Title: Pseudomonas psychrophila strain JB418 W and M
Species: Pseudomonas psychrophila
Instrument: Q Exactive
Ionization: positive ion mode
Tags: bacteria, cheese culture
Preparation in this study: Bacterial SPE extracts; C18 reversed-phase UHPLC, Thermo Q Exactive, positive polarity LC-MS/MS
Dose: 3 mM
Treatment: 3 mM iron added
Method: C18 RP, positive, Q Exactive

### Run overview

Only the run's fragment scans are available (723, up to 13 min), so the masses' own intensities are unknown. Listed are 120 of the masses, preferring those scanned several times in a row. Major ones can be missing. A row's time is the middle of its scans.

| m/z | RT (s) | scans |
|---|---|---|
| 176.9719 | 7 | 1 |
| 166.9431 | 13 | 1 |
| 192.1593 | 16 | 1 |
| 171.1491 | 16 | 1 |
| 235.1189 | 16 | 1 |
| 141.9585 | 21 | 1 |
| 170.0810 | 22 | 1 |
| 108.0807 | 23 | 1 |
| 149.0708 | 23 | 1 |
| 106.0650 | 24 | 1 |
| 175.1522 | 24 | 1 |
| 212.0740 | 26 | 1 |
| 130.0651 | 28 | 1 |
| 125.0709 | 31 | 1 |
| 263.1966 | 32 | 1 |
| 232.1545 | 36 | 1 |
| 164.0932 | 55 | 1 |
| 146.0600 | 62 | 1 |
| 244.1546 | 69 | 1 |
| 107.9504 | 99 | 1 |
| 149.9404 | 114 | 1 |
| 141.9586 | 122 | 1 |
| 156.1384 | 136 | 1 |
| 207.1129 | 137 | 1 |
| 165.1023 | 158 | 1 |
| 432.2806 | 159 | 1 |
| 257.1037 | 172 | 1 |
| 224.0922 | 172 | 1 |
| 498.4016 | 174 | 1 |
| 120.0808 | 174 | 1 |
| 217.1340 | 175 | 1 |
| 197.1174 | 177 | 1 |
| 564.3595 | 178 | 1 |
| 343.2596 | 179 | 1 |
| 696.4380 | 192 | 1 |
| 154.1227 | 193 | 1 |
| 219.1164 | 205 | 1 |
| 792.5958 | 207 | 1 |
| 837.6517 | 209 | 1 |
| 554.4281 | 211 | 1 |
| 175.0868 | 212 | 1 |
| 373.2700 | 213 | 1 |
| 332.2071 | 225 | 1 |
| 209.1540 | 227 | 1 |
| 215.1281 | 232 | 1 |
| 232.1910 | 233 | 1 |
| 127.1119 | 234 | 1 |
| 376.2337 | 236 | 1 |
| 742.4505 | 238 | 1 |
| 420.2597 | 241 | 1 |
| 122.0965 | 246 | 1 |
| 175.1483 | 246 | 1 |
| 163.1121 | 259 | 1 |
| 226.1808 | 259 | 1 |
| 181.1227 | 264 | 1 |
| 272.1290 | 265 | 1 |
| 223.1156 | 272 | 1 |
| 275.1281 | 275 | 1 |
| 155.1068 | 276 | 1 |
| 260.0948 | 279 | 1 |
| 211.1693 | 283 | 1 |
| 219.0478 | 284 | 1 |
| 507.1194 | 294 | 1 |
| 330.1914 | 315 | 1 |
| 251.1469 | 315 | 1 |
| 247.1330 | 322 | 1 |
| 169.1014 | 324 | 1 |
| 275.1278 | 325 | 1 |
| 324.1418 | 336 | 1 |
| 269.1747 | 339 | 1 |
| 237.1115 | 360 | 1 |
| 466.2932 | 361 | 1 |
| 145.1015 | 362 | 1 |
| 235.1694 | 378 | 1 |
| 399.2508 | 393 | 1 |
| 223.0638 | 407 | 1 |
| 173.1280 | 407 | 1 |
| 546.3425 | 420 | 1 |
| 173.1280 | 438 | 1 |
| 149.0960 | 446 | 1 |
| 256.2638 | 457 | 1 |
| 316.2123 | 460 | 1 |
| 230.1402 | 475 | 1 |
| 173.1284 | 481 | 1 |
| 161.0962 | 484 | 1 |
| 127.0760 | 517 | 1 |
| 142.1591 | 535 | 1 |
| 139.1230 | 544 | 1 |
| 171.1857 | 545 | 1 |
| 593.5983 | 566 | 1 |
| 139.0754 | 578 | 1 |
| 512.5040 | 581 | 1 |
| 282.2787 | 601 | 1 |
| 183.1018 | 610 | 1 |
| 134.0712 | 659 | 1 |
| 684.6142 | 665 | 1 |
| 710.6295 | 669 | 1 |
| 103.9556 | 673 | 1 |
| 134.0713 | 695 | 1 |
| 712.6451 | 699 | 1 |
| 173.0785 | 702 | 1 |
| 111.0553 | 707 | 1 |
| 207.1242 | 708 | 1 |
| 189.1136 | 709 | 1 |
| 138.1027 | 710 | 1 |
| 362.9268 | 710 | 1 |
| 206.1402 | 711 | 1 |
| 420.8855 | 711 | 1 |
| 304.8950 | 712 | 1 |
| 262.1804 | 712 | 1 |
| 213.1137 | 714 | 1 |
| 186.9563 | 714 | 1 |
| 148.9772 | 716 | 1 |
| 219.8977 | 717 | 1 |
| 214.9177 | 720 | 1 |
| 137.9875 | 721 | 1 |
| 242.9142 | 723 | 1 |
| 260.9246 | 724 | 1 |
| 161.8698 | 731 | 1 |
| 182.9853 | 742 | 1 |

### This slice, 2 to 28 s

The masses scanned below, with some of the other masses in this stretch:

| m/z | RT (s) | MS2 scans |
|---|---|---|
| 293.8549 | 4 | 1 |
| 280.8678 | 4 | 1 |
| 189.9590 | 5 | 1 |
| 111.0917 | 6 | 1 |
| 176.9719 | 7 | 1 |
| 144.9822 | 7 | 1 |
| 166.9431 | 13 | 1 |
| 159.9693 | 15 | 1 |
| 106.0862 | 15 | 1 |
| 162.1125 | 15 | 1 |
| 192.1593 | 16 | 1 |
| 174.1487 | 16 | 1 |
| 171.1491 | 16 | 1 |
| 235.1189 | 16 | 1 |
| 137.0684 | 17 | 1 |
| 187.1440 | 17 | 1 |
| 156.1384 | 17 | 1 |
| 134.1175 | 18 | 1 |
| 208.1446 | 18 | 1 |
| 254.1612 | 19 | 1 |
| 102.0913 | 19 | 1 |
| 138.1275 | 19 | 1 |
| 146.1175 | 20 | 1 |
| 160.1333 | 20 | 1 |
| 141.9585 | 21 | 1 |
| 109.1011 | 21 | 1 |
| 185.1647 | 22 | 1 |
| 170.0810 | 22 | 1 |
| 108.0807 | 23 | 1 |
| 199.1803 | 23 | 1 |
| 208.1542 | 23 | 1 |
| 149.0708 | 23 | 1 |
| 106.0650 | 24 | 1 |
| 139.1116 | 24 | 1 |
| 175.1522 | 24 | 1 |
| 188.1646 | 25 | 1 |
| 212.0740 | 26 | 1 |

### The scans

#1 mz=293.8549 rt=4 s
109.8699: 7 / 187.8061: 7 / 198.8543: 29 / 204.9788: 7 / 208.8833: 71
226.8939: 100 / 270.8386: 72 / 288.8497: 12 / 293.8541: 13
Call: Reads as inorganic or metal-containing ion.

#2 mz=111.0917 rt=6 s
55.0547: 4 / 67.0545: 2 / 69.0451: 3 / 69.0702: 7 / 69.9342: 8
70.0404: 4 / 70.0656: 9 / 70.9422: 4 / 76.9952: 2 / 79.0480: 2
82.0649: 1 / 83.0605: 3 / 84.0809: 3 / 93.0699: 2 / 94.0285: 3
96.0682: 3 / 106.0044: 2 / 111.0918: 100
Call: Fragments: 70.0656 C4H8N+, 69.0702 C5H9+, 55.0547 C4H7+. Ion formula C6H11N2+; adduct and structure open.

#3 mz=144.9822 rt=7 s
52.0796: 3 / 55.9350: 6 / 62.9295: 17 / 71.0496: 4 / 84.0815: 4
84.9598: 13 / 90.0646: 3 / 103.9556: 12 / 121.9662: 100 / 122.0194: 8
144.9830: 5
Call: Reads as inorganic or metal-containing ion.

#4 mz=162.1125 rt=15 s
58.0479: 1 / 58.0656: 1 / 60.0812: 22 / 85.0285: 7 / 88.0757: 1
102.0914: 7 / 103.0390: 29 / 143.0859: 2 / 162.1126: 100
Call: Assigned product ions: 103.0390 C4H7O3+, 85.0285 C4H5O2+, 60.0812 C3H10N+. Ion formula C7H16NO3+; adduct and structure open.

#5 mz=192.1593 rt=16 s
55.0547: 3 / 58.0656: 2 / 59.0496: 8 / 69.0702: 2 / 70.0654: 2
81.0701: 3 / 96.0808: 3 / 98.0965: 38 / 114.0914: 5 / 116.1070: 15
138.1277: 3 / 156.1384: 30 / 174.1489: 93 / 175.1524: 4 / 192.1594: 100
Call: Assigned ions: 174.1489 C9H20NO2+, 156.1384 C9H18NO+, 116.1070 C6H14NO+, 98.0965 C6H12N+. Putatively Triisopropanolamine (C9H21NO3, [M+H]+): CC(O)CN(CC(C)O)CC(C)O No standard was run, so an isomer is possible.

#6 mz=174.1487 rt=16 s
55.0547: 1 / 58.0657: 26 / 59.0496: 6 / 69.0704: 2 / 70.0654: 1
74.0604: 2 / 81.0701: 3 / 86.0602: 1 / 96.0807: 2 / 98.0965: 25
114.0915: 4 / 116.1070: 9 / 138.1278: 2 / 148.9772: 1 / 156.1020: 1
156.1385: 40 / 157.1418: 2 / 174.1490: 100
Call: Comes out with scan 5, and together they fit one molecule, C9H21NO3, as [M+H]+ there and [M+H-H2O]+ here. That would make the ion C9H20NO2+.

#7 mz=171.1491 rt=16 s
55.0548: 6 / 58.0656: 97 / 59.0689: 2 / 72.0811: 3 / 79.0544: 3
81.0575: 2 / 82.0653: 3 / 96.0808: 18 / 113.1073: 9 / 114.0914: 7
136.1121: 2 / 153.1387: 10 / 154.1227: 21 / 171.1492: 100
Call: Peaks explained: 154.1227 C9H16NO+, 96.0808 C6H10N+, 58.0656 C3H8N+. C9H19N2O+; most likely C9H18N2O as [M+H]+. No structure assigned.
Ranked candidates for C9H18N2O [M+H]+:
  CC1(C)CC(=NO)CC(C)(C)N1 (0.38)
  not listed (0.62)

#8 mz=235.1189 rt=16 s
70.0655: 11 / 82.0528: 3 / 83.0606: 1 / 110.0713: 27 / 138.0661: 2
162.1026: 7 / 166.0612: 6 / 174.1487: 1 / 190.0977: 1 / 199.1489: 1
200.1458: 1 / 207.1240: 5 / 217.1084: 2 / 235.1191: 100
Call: Assigned ions: 166.0612 C7H8N3O2+, 162.1026 C9H12N3+, 110.0713 C5H8N3+, 70.0655 C4H8N+. Putatively Cyclo(his-pro) (C11H14N4O2, [M+H]+): O=C1NC(Cc2cnc[nH]2)C(=O)N2CCCC12 Stereochemistry is not determined. Belongs to Organic acids and derivatives > Carboxylic acids and derivatives.

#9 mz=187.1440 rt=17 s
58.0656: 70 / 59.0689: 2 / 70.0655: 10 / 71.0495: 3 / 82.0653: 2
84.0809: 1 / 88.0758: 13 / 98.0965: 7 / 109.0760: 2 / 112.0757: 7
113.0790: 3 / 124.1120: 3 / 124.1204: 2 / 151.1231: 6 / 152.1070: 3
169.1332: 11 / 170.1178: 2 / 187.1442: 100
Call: Fragment formulas: 169.1332 C9H17N2O+, 88.0758 C4H10NO+, 58.0656 C3H8N+. Ion formula C9H19N2O2+; adduct and structure open.

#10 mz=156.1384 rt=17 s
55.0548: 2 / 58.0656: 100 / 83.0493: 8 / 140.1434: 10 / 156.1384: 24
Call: Comes out with scan 5, and the two masses fit one molecule, C9H21NO3, as [M+H]+ there and [M+H-2H2O]+ here. So this ion is probably C9H18NO+.

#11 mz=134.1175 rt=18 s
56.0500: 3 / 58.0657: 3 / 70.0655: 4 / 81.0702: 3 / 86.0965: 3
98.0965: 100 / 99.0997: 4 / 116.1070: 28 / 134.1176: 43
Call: Neutral losses: H2O (water) to 116.1070, H4O2 (two waters) to 98.0965. Putatively Diisopropanolamine (C6H15NO2, [M+H]+): CC(O)CNCC(C)O

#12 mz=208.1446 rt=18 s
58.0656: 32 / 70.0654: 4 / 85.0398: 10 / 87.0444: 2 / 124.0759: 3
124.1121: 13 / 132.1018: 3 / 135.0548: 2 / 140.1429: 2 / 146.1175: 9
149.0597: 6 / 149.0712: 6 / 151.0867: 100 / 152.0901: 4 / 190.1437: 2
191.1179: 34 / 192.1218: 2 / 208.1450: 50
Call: Fragments: 191.1179 C11H15N2O+, 151.0867 C8H11N2O+, 58.0656 C3H8N+. Ion formula C11H18N3O+; adduct and structure open.

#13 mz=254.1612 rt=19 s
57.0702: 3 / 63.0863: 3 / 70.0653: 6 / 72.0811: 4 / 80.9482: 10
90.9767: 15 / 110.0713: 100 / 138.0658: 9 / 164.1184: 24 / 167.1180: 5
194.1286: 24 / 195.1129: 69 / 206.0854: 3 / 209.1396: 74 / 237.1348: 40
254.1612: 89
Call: Fragment formulas: 237.1348 C11H17N4O2+, 209.1396 C10H17N4O+, 195.1129 C10H15N2O2+, 194.1286 C10H16N3O+, 164.1184 C9H14N3+, 110.0713 C5H8N3+. Ion formula C11H20N5O2+; adduct and structure open. Likely class: Carboxylic acids and derivatives.
Ranked candidates for C11H19N5O2 [M+H]+:
  Verpacamide A, NC(N)=NCCCC1NC(=O)C2CCCN2C1=O (0.23)
  not listed (0.77)

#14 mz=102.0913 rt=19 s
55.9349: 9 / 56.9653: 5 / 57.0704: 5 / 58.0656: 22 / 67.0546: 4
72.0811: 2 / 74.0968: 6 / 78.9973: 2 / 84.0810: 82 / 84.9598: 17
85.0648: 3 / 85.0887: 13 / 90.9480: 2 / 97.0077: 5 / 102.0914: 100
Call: Fragment formulas: 84.0810 C5H10N+, 74.0968 C4H12N+, 67.0546 C5H7+, 58.0656 C3H8N+, 57.0704 C4H9+. Ion formula C5H12NO+; adduct and structure open.

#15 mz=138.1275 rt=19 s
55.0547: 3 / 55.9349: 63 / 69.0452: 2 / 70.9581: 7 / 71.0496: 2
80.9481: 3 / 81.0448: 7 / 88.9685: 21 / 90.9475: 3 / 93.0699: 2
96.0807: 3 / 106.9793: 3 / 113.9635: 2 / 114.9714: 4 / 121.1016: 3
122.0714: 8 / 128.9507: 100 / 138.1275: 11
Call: Best ion formula, uncertain: C9H16N+. The call may need more than this one scan. Some main peaks are unassigned, so the spectrum may be mixed.

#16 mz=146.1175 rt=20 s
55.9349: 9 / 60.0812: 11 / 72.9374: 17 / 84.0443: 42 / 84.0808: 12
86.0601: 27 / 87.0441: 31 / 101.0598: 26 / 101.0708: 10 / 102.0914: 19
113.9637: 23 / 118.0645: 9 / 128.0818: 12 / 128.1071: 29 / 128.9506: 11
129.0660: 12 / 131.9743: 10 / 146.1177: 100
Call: Peaks explained: 128.1071 C7H14NO+, 102.0914 C5H12NO+, 101.0598 C5H9O2+, 87.0441 C4H7O2+, 86.0601 C4H8NO+, 84.0443 C4H6NO+. Ion formula C7H16NO2+; adduct and structure open.

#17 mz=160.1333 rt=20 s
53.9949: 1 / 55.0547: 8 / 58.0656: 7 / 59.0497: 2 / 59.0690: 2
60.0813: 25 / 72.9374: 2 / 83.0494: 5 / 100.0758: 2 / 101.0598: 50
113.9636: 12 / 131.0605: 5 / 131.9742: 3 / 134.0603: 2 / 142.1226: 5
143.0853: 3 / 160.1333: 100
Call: Fragment formulas: 101.0598 C5H9O2+, 60.0813 C3H10N+. Ion formula C8H18NO2+; adduct and structure open.

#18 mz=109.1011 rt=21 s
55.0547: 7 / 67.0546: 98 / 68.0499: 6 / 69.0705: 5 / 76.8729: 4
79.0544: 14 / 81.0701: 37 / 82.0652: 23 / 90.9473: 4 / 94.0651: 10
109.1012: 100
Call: Peaks explained: 81.0701 C6H9+, 79.0544 C6H7+, 69.0705 C5H9+, 67.0546 C5H7+, 55.0547 C4H7+. Ion formula C8H13+; adduct and structure open.

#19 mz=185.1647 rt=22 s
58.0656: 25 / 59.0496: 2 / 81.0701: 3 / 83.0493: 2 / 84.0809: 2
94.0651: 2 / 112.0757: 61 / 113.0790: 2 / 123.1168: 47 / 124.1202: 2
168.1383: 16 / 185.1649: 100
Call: Fragments: 123.1168 C9H15+, 112.0757 C6H10NO+. Ion formula C10H21N2O+; adduct and structure open.

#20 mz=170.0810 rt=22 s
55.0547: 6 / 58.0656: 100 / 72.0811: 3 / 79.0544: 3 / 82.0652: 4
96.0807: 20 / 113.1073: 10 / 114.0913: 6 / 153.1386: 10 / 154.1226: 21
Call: Assigned product ions: 96.0807 C6H10N+, 58.0656 C3H8N+, 55.0547 C4H7+. Ion formula C8H12NO3+; adduct and structure open.

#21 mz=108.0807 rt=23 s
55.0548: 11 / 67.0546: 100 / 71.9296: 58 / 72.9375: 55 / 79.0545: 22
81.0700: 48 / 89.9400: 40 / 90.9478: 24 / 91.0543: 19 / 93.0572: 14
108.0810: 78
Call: Best ion formula, uncertain: C7H10N+. Possibly formed in the source.

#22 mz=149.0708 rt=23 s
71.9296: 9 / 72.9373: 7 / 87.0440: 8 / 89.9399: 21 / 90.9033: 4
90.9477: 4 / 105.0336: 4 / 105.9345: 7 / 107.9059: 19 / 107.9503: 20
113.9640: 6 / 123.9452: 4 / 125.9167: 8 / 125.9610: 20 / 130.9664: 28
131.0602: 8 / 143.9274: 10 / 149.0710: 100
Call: Best ion formula, uncertain: C8H9N2O+. The call may need more than this one scan.

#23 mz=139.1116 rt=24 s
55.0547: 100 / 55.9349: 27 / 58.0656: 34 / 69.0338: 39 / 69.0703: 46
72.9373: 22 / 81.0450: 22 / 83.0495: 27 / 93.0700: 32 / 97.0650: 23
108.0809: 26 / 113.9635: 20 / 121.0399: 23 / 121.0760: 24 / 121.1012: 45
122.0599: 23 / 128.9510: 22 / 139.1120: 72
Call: Assigned ions: 69.0703 C5H9+, 55.0547 C4H7+. Ion formula C9H15O+; adduct and structure open.

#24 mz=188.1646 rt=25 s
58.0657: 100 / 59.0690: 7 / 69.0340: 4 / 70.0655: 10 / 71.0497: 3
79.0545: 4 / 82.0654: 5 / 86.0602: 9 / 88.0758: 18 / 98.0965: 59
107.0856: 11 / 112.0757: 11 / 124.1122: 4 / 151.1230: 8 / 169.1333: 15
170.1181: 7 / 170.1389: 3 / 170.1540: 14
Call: Peaks explained: 170.1540 C10H20NO+, 98.0965 C6H12N+, 88.0758 C4H10NO+, 58.0657 C3H8N+. Ion formula C10H22NO2+; adduct and structure open.

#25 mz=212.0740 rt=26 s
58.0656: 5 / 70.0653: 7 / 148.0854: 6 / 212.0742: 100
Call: Assigned ions: 70.0653 C4H8N+, 58.0656 C3H8N+. Best ion formula, uncertain: C10H14NO2S+.

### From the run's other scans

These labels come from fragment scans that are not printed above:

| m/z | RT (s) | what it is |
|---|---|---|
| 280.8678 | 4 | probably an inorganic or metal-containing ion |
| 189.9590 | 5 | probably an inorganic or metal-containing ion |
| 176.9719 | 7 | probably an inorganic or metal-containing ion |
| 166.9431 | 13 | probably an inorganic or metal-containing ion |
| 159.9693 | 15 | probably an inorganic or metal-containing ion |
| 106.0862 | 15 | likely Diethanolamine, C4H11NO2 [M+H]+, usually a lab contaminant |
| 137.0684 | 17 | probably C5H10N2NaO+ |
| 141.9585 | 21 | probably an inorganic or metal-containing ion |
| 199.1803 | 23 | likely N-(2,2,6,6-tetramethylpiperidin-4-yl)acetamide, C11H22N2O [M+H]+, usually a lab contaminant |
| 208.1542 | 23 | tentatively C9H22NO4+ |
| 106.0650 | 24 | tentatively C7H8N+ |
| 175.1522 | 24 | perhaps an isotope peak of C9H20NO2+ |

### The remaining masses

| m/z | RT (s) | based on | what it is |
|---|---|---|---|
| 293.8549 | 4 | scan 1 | probably an inorganic or metal-containing ion |
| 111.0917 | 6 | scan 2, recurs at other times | C6H11N2+ (perhaps background, or a peak's tail) |
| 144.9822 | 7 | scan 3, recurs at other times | probably an inorganic or metal-containing ion (perhaps background, or a peak's tail) |
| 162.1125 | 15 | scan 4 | C7H16NO3+ |
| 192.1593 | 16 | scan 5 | putatively Triisopropanolamine, C9H21NO3 [M+H]+, usually a lab contaminant |
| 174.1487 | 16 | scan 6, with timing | probably [M+H-H2O]+ of the molecule that gives 192.1593 (putatively Triisopropanolamine), usually a lab contaminant |
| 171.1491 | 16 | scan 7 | probably C9H18N2O [M+H]+ |
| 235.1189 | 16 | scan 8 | putatively Cyclo(his-pro), C11H14N4O2 [M+H]+ |
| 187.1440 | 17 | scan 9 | C9H19N2O2+ |
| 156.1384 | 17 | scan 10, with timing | probably [M+H-2H2O]+ of the molecule that gives 192.1593 (putatively Triisopropanolamine), usually a lab contaminant |
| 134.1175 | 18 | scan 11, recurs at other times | putatively Diisopropanolamine, C6H15NO2 [M+H]+, usually a lab contaminant (perhaps background, or a peak's tail) |
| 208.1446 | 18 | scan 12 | C11H18N3O+ |
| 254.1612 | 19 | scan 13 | C11H20N5O2+ |
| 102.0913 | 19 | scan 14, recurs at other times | C5H12NO+ (perhaps background, or a peak's tail) |
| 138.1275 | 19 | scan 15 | tentatively C9H16N+ (the spectrum may be mixed) |
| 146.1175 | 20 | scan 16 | C7H16NO2+ |
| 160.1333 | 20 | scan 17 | C8H18NO2+ |
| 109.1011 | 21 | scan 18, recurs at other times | C8H13+ (perhaps background, or a peak's tail) |
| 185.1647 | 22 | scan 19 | C10H21N2O+ |
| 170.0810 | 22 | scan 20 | C8H12NO3+ |
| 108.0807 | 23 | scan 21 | tentatively C7H10N+ |
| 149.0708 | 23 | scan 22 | tentatively C8H9N2O+ |
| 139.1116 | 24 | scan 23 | probably C9H15O+ |
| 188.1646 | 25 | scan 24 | C10H22NO2+ |
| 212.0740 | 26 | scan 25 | tentatively C10H14NO2S+ |

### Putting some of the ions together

- At 16 s, 3 masses probably come from one molecule, putatively Triisopropanolamine (C9H21NO3), usually a lab contaminant: 192.1593 [M+H]+, 174.1487 [M+H-H2O]+ and 156.1384 [M+H-2H2O]+.